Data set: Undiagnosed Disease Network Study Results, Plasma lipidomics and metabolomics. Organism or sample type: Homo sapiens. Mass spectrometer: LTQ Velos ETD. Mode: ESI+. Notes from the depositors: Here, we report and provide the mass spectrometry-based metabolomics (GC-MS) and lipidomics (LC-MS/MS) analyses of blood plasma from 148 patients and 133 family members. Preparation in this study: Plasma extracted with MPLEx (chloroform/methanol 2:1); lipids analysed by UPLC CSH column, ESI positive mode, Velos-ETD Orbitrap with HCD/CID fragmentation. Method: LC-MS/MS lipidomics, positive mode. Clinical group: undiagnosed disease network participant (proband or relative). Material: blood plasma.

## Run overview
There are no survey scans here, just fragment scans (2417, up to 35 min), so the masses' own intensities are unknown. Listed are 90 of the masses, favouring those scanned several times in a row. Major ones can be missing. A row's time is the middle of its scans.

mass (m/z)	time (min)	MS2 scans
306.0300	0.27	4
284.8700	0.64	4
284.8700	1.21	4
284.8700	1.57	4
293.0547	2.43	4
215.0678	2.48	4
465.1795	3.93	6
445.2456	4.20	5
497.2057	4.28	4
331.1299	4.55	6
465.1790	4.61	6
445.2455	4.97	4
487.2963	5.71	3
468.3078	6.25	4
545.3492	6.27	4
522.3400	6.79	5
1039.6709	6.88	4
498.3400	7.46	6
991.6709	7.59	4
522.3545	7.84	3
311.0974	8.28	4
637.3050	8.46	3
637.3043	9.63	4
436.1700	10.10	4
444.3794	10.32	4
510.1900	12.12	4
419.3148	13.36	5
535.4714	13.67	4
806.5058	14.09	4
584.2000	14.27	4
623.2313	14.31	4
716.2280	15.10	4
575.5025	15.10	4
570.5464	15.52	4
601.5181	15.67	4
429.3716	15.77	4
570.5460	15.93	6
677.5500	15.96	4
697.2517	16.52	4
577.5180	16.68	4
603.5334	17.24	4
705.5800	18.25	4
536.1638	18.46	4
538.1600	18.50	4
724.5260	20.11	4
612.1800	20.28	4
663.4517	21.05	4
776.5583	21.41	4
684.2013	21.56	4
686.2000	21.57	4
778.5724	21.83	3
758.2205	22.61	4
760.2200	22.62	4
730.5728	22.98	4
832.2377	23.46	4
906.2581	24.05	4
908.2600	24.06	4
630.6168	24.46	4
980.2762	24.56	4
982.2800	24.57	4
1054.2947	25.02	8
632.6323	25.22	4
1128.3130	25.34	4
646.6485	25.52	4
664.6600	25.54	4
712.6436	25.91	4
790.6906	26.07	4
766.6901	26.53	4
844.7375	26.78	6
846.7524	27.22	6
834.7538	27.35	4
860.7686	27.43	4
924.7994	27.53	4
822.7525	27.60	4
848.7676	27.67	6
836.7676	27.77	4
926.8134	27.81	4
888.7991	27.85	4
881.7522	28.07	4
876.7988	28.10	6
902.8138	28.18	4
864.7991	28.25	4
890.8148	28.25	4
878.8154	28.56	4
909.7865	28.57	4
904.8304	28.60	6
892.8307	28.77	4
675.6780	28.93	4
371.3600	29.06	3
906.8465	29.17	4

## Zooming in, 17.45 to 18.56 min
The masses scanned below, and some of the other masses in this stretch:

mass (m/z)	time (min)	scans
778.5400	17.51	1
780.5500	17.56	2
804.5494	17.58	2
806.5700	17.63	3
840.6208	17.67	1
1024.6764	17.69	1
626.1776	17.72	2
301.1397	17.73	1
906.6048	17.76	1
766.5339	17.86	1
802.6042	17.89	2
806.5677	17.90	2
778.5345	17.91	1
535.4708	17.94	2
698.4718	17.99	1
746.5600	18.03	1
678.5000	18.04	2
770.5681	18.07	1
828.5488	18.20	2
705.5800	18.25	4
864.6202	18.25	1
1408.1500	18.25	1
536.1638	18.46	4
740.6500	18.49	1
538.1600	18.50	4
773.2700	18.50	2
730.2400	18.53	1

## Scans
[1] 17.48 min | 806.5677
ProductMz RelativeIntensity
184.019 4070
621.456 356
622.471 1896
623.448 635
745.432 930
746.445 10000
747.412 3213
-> Composition C46H81NO8P+; not identified further. This scan alone may not settle the call. Some main peaks are unassigned, so the spectrum may be mixed.

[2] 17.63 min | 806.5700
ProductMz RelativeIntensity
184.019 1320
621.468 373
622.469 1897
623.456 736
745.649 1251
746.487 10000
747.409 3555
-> Ion formula probably C46H81NO8P+. This scan alone may not settle the call. Estimated probability 0.80.
Assigned peaks:
746.487: C43H71O8P+•

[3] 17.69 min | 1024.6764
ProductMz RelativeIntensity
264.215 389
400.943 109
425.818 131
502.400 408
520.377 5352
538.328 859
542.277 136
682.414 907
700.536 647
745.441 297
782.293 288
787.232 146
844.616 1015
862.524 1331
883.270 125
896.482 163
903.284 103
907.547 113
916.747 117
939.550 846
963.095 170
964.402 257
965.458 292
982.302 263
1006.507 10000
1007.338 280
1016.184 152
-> Ion formula probably C52H98NO18+. This scan alone may not settle the call. Some main peaks are unassigned, so the spectrum may be mixed.

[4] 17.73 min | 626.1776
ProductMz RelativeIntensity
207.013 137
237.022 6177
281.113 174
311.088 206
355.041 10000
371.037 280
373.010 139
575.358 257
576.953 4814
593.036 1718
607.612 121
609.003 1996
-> Likely siloxane background ion. This scan alone may not settle the call. Estimated probability 0.93.

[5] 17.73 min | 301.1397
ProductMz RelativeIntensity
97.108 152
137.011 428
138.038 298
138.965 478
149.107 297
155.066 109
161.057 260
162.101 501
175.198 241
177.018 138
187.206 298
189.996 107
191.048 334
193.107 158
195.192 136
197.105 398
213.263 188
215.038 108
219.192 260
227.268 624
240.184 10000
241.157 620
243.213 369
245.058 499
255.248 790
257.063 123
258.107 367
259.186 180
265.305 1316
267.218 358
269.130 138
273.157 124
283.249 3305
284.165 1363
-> Ion formula probably C16H22NaO4+. This scan alone may not settle the call.

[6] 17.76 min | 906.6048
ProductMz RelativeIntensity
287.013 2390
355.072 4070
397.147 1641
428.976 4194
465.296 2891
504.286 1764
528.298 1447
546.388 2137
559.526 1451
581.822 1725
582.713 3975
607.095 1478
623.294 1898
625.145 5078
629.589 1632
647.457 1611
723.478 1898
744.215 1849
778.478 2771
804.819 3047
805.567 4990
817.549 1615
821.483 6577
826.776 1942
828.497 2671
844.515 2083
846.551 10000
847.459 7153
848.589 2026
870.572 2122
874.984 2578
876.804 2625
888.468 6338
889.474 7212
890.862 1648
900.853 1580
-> Ion formula probably C47H89NO13P+. Some main peaks are unassigned, so the spectrum may be mixed.

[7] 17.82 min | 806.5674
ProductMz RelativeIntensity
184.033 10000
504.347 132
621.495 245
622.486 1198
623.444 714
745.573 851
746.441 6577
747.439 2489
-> Ion formula probably C46H81NO8P+. This scan alone may not settle the call.

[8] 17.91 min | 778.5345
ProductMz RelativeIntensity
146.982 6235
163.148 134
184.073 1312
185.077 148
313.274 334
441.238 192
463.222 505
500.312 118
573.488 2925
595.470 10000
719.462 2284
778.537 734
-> Ion formula probably C42H78NNaO8P+. Estimated probability 0.51. Class: Glycerophospholipids.
Assigned peaks:
778.537: C42H78NNaO8P+ (precursor)
719.462: C39H69NaO8P+ (C3H9N lost)
573.488: C37H65O4+
463.222: C23H37NaO6P+
146.982: C2H5NaO4P+

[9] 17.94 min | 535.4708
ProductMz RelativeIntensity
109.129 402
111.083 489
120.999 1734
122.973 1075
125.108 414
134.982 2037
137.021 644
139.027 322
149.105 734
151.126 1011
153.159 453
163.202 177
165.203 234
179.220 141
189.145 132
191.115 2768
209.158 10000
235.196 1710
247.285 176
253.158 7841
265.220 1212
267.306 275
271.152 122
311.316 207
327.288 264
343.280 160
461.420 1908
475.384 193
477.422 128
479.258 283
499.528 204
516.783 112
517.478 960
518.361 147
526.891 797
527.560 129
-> Composition C34H63O4+; not identified further. This scan alone may not settle the call. Some main peaks are unassigned, so the spectrum may be mixed.

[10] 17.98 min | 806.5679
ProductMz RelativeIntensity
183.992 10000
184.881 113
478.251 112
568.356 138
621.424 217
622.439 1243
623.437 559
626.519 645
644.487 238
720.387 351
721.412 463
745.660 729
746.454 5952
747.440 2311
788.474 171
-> Ion formula probably C46H81NO8P+. Estimated probability 0.84. Class: Glycerophospholipids. This scan alone may not settle the call.
Assigned peaks:
183.992: C7H5O4P+•

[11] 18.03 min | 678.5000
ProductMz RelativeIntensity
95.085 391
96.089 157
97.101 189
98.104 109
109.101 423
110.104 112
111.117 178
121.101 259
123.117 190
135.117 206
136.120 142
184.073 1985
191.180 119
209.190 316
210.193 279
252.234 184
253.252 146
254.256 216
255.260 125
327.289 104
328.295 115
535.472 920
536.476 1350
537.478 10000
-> Ion formula probably C44H69ClNO2+. This scan alone may not settle the call.

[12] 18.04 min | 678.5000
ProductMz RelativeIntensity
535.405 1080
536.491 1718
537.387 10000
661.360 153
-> Ion formula probably C44H69ClNO2+. This scan alone may not settle the call. Estimated probability 0.70.
Assigned peaks:
537.387: C36H54ClO+ (C8H15NO lost)
535.405: C37H56Cl+ (C7H13NO2 lost)

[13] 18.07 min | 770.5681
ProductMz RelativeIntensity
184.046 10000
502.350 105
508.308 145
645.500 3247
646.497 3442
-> Composition C43H81NO8P+; not identified further. This scan alone may not settle the call.

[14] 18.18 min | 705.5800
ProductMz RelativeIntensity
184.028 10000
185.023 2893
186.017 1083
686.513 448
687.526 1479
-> Ion formula probably C40H82O7P+. This scan alone may not settle the call. Estimated probability 0.79.
Assigned peaks:
184.028: C8H9O3P+•

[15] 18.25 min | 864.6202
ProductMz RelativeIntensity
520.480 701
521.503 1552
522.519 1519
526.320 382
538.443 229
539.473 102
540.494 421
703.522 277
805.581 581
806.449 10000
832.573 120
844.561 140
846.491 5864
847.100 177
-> Ion formula probably C46H88NO13+. What was isolated is the M+2 isotope of that ion.

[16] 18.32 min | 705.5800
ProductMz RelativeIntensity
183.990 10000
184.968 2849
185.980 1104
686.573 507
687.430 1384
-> Ion formula probably C40H82O7P+. This scan alone may not settle the call.

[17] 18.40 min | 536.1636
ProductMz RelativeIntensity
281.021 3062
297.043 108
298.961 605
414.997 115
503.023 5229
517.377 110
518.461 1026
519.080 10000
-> Likely siloxane background ion. This scan alone may not settle the call. Estimated probability 0.93.

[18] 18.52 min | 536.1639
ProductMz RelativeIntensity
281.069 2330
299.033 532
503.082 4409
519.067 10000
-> Likely siloxane background ion. This scan alone may not settle the call. Estimated probability 0.93.

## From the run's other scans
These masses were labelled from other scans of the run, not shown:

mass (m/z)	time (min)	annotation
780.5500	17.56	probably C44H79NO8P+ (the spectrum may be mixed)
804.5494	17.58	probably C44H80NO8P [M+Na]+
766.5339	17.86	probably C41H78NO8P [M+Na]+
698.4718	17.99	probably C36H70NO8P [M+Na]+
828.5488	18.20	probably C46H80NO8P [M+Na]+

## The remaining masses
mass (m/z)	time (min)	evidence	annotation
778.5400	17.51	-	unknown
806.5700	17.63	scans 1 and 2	probably C46H81NO8P+ (the spectrum may be mixed)
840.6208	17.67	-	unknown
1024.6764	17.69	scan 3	tentatively C52H98NO18+ (the spectrum may be mixed)
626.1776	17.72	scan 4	probably a siloxane background ion
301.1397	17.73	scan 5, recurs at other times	tentatively C16H22NaO4+ (perhaps background, or a peak's tail)
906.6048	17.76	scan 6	tentatively C47H89NO13P+ (the spectrum may be mixed)
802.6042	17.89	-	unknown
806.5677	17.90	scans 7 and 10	tentatively C46H81NO8P+
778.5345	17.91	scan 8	tentatively C42H78NNaO8P+
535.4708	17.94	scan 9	probably C34H63O4+ (the spectrum may be mixed)
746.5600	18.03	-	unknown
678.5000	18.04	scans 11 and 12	tentatively C44H69ClNO2+
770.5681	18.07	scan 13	probably C43H81NO8P+
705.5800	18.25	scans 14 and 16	tentatively C40H82O7P+
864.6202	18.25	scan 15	perhaps an isotope peak of C46H88NO13+
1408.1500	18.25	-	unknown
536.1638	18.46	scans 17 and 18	probably a siloxane background ion
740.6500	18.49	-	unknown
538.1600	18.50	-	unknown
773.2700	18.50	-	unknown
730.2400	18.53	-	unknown